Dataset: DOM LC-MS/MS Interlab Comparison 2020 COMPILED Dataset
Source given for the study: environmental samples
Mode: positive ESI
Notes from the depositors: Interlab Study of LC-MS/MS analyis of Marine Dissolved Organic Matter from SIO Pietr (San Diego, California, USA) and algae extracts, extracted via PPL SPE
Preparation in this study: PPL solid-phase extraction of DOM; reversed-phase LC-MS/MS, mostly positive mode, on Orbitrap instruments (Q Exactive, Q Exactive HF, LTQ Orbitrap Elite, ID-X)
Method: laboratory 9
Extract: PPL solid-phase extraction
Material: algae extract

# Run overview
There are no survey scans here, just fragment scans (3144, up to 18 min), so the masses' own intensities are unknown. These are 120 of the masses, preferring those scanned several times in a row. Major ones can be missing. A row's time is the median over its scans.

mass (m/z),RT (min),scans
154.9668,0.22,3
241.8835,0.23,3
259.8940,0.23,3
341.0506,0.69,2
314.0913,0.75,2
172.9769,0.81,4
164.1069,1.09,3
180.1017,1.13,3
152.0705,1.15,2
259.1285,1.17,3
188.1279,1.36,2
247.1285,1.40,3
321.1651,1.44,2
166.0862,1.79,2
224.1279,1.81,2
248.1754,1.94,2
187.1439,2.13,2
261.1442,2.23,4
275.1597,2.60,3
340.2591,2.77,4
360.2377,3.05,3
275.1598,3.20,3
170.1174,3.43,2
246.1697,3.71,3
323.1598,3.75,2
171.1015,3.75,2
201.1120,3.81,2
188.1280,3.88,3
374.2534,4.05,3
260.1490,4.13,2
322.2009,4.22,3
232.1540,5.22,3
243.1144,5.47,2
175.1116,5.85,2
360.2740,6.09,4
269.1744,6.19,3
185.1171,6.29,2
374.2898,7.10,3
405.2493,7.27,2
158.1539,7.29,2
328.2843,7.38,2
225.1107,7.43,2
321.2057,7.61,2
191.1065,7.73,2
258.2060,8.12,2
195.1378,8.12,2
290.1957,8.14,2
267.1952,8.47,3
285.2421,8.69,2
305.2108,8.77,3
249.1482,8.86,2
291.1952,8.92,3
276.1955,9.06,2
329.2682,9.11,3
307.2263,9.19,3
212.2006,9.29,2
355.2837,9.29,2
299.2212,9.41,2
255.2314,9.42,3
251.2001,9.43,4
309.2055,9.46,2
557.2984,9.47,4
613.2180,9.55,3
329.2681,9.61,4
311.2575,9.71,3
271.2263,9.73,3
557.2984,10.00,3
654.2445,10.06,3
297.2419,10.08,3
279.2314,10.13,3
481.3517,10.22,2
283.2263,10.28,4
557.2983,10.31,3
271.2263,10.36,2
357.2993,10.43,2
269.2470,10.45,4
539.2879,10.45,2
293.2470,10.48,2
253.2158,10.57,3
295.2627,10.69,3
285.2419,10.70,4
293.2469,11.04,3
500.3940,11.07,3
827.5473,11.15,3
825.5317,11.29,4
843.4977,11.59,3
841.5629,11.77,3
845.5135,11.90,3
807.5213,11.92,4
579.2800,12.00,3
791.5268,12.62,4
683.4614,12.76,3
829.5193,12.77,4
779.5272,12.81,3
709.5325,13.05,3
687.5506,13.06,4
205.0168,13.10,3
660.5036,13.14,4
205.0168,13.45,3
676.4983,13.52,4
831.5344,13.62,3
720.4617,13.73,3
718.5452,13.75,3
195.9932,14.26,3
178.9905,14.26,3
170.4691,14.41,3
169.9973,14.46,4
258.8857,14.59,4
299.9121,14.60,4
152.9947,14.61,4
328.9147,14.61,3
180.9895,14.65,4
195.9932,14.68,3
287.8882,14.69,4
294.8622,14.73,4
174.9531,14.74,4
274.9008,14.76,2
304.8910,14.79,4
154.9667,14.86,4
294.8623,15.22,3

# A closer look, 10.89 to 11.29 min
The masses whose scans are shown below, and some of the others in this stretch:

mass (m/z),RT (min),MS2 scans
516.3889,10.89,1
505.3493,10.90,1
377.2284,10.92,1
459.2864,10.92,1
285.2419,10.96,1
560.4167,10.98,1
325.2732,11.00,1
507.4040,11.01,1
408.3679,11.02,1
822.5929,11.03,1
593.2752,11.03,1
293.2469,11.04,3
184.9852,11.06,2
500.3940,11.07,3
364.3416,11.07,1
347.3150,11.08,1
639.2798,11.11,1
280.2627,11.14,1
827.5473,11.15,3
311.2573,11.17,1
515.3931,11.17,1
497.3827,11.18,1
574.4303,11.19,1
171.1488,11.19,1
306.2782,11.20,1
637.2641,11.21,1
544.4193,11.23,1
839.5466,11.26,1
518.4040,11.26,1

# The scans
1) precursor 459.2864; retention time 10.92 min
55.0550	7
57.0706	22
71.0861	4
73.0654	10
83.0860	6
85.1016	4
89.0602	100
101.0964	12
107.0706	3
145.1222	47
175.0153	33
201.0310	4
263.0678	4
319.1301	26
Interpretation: Candidate ion formulas, none certain: C24H44O6P+, score 0.78; C26H44KO4+, score 0.10; C29H40NaO3+, score 0.09. If right, neutral C24H43O6P, [M+H]+. If C24H44O6P+: peaks explained: 319.1301 C14H24O6P+, 263.0678 C10H16O6P+, 201.0310 C8H10O4P+, 175.0153 C6H8O4P+, 145.1222 C8H17O2+, 101.0964 C6H13O+, 83.0860 C6H11+, 73.0654 C4H9O+, 57.0706 C4H9+, 55.0550 C4H7+.

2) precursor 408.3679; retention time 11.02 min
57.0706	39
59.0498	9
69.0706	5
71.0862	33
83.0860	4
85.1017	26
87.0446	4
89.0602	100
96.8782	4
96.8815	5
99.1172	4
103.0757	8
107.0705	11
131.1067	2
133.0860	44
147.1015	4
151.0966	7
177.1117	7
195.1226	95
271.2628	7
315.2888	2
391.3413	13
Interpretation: Ion C22H50NO5+, likely [M+NH4]+ of C22H46O5; structure open. Class: Organooxygen compounds.
Candidates for C22H46O5 [M+NH4]+, with the chance of each: 2-[2-[2-(2-tetradecoxyethoxy)ethoxy]ethoxy]ethanol, CCCCCCCCCCCCCCOCCOCCOCCOCCO 0.29 | CCCCCCCCCCCCC(C)OCCOCCOCCOCCO (in silico) 0.03 | something else 0.68
Assigned peaks: 57.0706 C4H9+ | 59.0498 C3H7O+ | 69.0706 C5H9+ | 71.0862 C5H11+ | 85.1017 C6H13+ | 99.1172 C7H15+ | 103.0757 C5H11O2+ | 107.0705 C4H11O3+ | 151.0966 C6H15O4+ | 195.1226 C8H19O5+ | 391.3413 C22H47O5+ (loss of NH3)

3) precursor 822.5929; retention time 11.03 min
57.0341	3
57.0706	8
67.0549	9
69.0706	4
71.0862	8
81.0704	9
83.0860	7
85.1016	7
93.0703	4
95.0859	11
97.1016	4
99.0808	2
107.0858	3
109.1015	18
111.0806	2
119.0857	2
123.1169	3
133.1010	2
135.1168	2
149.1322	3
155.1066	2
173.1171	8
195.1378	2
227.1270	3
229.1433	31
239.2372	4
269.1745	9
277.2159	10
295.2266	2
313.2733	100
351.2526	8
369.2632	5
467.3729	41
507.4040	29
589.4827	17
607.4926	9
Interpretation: Ion C43H84NO13+, likely [M+NH4]+ of C43H80O13; structure open.
Assigned peaks: 57.0706 C4H9+ | 67.0549 C5H7+ | 71.0862 C5H11+ | 81.0704 C6H9+ | 83.0860 C6H11+ | 85.1016 C6H13+ | 93.0703 C7H9+ | 95.0859 C7H11+ | 109.1015 C8H13+ | 173.1171 C9H17O3+ | 229.1433 C12H21O4+ | 269.1745 C15H25O4+ | 277.2159 C18H29O2+ | 313.2733 C19H37O3+ | 351.2526 C21H35O4+ | 369.2632 C21H37O5+ | 467.3729 C28H51O5+

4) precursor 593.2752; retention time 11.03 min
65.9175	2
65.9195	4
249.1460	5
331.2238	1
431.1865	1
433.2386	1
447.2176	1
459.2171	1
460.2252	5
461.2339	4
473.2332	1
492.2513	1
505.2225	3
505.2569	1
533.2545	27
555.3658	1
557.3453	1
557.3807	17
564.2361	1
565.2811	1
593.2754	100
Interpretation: Neutral losses: C2H4O2 to 533.2545, C5H8O4 to 461.2339.

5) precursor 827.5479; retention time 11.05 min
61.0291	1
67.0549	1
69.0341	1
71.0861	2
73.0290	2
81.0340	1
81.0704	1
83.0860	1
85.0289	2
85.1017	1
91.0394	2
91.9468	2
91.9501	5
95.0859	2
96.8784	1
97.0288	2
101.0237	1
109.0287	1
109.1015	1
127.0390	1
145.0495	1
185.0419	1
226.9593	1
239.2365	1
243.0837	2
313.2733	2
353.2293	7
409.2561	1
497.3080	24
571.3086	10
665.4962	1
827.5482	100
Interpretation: Ion formula probably C43H80NaO13+.
Assigned peaks: 61.0291 C2H5O2+ | 67.0549 C5H7+ | 71.0861 C5H11+ | 73.0290 C3H5O2+ | 81.0704 C6H9+ | 83.0860 C6H11+ | 85.0289 C4H5O2+ | 91.0394 C3H7O3+ | 95.0859 C7H11+ | 97.0288 C5H5O2+ | 109.1015 C8H13+ | 239.2365 C16H31O+ | 243.0837 C9H16NaO6+ | 313.2733 C19H37O3+ | 353.2293 C18H34NaO5+ | 497.3080 C25H46NaO8+ | 571.3086 C27H48NaO11+ | 665.4962 C37H70NaO8+ (loss of C6H10O5) | 827.5482 C43H80NaO13+ (precursor)

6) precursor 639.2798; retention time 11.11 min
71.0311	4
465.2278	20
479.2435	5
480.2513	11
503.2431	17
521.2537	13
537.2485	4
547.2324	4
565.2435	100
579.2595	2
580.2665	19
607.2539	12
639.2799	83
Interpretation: Ion formula probably C36H39N4O7+.
Assigned peaks: 503.2431 C31H35O6+ (loss of C5H4N4O) | 565.2435 C33H33N4O5+ (loss of C3H6O2) | 607.2539 C35H35N4O6+ (loss of CH4O) | 639.2799 C36H39N4O7+ (precursor)

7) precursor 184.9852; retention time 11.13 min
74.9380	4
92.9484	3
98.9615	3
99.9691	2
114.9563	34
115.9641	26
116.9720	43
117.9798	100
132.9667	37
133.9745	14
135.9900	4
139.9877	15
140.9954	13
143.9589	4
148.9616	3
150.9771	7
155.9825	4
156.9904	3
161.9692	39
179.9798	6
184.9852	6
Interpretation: Likely inorganic or metal-containing ion.

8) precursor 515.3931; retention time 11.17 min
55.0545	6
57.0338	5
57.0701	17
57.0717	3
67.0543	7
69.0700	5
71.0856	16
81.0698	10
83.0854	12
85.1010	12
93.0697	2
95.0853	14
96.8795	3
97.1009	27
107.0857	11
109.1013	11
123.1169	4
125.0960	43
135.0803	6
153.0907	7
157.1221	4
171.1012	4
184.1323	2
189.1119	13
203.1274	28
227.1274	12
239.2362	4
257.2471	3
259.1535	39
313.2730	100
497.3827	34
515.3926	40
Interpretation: Ion C29H55O7+, likely [M+H]+ of C29H54O7; structure open. Class: Glycerolipids.
Candidates for C29H54O7 [M+H]+, with the chance of each: CCCCCCCCCCCCCCCC(=O)OCC(CO)OC(=O)CCCCCCCC(=O)OC (in silico) 0.06 | CCCCCCCCCCCCCCCC(=O)OC(CO)COC(=O)CCCCCCCC(=O)OC (in silico) 0.05 | something else 0.89
Assigned peaks: 55.0545 C4H7+ | 57.0338 C3H5O+ | 57.0701 C4H9+ | 67.0543 C5H7+ | 69.0700 C5H9+ | 71.0856 C5H11+ | 81.0698 C6H9+ | 83.0854 C6H11+ | 85.1010 C6H13+ | 95.0853 C7H11+ | 97.1009 C7H13+ | 107.0857 C8H11+ | 109.1013 C8H13+ | 125.0960 C8H13O+ | 135.0803 C9H11O+ | 153.0907 C9H13O2+ | 189.1119 C9H17O4+ | 203.1274 C10H19O4+ | 227.1274 C12H19O4+ | 259.1535 C13H23O5+ | 497.3827 C29H53O6+ (loss of H2O) | 515.3926 C29H55O7+ (precursor)

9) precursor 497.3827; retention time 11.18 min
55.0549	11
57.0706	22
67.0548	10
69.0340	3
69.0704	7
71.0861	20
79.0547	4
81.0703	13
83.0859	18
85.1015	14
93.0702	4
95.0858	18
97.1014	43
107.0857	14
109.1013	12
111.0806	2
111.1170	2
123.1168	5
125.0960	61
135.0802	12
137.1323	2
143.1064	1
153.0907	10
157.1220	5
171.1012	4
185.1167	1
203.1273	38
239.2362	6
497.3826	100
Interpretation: Elutes with scan 8, and the two masses fit one molecule, C29H54O7, as [M+H]+ there and [M+H-H2O]+ here. So this ion is probably C29H53O6+.
Assigned peaks: 55.0549 C4H7+ | 57.0706 C4H9+ | 67.0548 C5H7+ | 69.0340 C4H5O+ | 69.0704 C5H9+ | 71.0861 C5H11+ | 79.0547 C6H7+ | 81.0703 C6H9+ | 83.0859 C6H11+ | 85.1015 C6H13+ | 93.0702 C7H9+ | 95.0858 C7H11+ | 97.1014 C7H13+ | 107.0857 C8H11+ | 109.1013 C8H13+ | 123.1168 C9H15+ | 125.0960 C8H13O+ | 135.0802 C9H11O+ | 153.0907 C9H13O2+ | 157.1220 C9H17O2+ | 171.1012 C9H15O3+ | 203.1273 C10H19O4+ | 239.2362 C16H31O+ | 497.3826 C29H53O6+ (precursor)

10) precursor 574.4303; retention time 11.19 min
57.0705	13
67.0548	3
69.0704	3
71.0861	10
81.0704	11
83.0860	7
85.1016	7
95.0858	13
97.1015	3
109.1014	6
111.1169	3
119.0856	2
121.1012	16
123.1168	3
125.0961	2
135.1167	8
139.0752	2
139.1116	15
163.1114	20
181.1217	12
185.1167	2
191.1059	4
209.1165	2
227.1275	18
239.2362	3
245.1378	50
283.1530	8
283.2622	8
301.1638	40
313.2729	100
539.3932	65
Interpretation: The ion is C31H60NO8+.
Assigned peaks: 57.0705 C4H9+ | 71.0861 C5H11+ | 81.0704 C6H9+ | 83.0860 C6H11+ | 85.1016 C6H13+ | 95.0858 C7H11+ | 109.1014 C8H13+ | 121.1012 C9H13+ | 135.1167 C10H15+ | 139.1116 C9H15O+ | 163.1114 C11H15O+ | 181.1217 C11H17O2+ | 227.1275 C12H19O4+ | 245.1378 C12H21O5+ | 539.3932 C31H55O7+ (loss of H2O + NH3)

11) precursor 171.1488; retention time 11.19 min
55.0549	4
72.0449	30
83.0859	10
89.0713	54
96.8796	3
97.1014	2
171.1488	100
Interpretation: Ion C9H19N2O+, likely [M+H]+ of C9H18N2O; structure open.
Candidates for C9H18N2O [M+H]+, with the chance of each: 3-Cyclohexyl-1,1-dimethylurea, CN(C)C(=O)NC1CCCCC1 0.28 | something else 0.72
Assigned peaks: 55.0549 C4H7+ (loss of C5H12N2O) | 72.0449 C3H6NO+ (loss of C6H13N) | 83.0859 C6H11+ (loss of C3H8N2O) | 89.0713 C3H9N2O+ (loss of C6H10) | 97.1014 C7H13+ (loss of C2H6N2O) | 171.1488 C9H19N2O+ (precursor)

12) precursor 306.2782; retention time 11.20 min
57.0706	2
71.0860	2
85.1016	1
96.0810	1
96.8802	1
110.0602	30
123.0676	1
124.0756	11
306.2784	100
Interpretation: Tentatively 4-(tetradecylamino)phenol, CCCCCCCCCCCCCCNc1ccc(O)cc1 or a related isomer (C20H35NO, [M+H]+). Class: Organonitrogen compounds.
Assigned peaks: 57.0706 C4H9+ | 71.0860 C5H11+ | 110.0602 C6H8NO+ (loss of C14H28) | 124.0756 C7H10NO+ (loss of C13H26) | 306.2784 C20H36NO+ (precursor)

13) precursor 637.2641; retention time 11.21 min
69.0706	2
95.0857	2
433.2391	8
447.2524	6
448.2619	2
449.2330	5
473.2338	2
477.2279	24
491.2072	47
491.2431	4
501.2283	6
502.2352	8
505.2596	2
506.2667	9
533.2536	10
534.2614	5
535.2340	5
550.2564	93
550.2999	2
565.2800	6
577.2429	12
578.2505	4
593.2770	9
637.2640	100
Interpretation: Neutral losses: C6H10O4 to 491.2072. Candidate ion formulas, none certain: C35H41O11+, score 0.86; C27H47N2O11P2+, score 0.09. If right, neutral C35H40O11, [M+H]+. If C35H41O11+: fragments: 593.2770 C34H41O9+, 577.2429 C33H37O9+, 565.2800 C33H41O8+, 535.2340 C31H35O8+, 533.2536 C32H37O7+, 501.2283 C31H33O6+, 491.2431 C30H35O6+, 491.2072 C29H31O7+, 477.2279 C29H33O6+, 449.2330 C28H33O5+, 447.2524 C29H35O4+, 433.2391 C28H33O4+.

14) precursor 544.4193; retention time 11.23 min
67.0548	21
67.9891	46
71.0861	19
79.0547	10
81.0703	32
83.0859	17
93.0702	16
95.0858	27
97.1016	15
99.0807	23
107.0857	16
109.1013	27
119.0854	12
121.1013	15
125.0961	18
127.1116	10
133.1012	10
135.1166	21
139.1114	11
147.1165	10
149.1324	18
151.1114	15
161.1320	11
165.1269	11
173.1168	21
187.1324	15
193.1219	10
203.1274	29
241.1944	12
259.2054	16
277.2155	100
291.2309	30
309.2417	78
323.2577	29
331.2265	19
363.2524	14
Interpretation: Ion formula probably C30H58NO7+.
Assigned peaks: 67.0548 C5H7+ | 67.9891 C3O2+• | 71.0861 C5H11+ | 79.0547 C6H7+ | 81.0703 C6H9+ | 83.0859 C6H11+ | 93.0702 C7H9+ | 95.0858 C7H11+ | 97.1016 C7H13+ | 99.0807 C6H11O+ | 107.0857 C8H11+ | 109.1013 C8H13+ | 119.0854 C9H11+ | 121.1013 C9H13+ | 125.0961 C8H13O+ | 127.1116 C8H15O+ | 133.1012 C10H13+ | 135.1166 C10H15+ | 139.1114 C9H15O+ | 147.1165 C11H15+ | 149.1324 C11H17+ | 151.1114 C10H15O+ | 161.1320 C12H17+ | 165.1269 C11H17O+ | 173.1168 C9H17O3+ | 187.1324 C10H19O3+ | 193.1219 C12H17O2+ | 203.1274 C10H19O4+ | 259.2054 C18H27O+ | 277.2155 C18H29O2+ | 323.2577 C20H35O3+

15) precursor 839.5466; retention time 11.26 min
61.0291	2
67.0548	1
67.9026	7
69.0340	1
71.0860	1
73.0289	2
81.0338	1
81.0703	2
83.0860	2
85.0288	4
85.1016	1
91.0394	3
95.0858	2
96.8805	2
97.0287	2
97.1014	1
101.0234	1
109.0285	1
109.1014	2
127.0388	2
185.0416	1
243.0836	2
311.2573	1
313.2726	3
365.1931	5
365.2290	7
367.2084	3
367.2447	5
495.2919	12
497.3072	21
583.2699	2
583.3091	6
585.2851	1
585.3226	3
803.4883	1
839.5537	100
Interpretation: By mass alone: 127.0388 C6H7O3+, 109.1014 C8H13+, 97.1014 C7H13+, 97.0287 C5H5O2+, 95.0858 C7H11+, 91.0394 C3H7O3+, 85.0288 C4H5O2+, 83.0860 C6H11+, 81.0703 C6H9+, 73.0289 C3H5O2+, 71.0860 C5H11+, 67.0548 C5H7+.

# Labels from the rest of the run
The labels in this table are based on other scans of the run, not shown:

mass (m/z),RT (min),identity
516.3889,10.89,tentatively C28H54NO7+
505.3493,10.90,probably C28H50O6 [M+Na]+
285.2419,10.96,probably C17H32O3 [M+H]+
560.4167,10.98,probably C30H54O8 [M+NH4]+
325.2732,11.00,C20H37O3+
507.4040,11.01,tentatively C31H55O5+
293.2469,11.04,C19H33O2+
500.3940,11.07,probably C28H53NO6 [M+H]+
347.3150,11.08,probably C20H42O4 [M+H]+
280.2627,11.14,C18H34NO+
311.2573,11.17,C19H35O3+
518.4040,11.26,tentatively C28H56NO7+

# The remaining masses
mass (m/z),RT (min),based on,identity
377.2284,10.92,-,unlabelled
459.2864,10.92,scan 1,unlabelled
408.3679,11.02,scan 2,probably C22H46O5 [M+NH4]+
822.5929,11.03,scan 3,probably C43H80O13 [M+NH4]+
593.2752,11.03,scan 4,unlabelled
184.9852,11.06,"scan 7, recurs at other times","probably an inorganic or metal-containing ion (perhaps background, or a peak's tail)"
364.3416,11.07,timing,probably [M+NH4]+ of the molecule that gives 347.3150 (C20H42O4)
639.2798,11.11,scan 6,tentatively C36H39N4O7+
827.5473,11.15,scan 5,tentatively C43H80NaO13+
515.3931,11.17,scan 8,probably C29H54O7 [M+H]+
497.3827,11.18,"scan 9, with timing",probably [M+H-H2O]+ of the molecule that gives 515.3931 (C29H54O7)
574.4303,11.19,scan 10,C31H60NO8+
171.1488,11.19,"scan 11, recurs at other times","probably C9H18N2O [M+H]+ (perhaps background, or a peak's tail)"
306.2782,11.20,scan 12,"tentatively 4-(tetradecylamino)phenol or an isomer, C20H35NO [M+H]+"
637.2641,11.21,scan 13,unlabelled
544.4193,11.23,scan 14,tentatively C30H58NO7+
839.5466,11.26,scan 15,unlabelled

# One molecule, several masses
- At 11.08 min, 2 masses probably come from one molecule, C20H42O4: 347.3150 [M+H]+ and 364.3416 [M+NH4]+.
- At 11.17 min, 2 masses probably come from one molecule, C29H54O7: 515.3931 [M+H]+ and 497.3827 [M+H-H2O]+.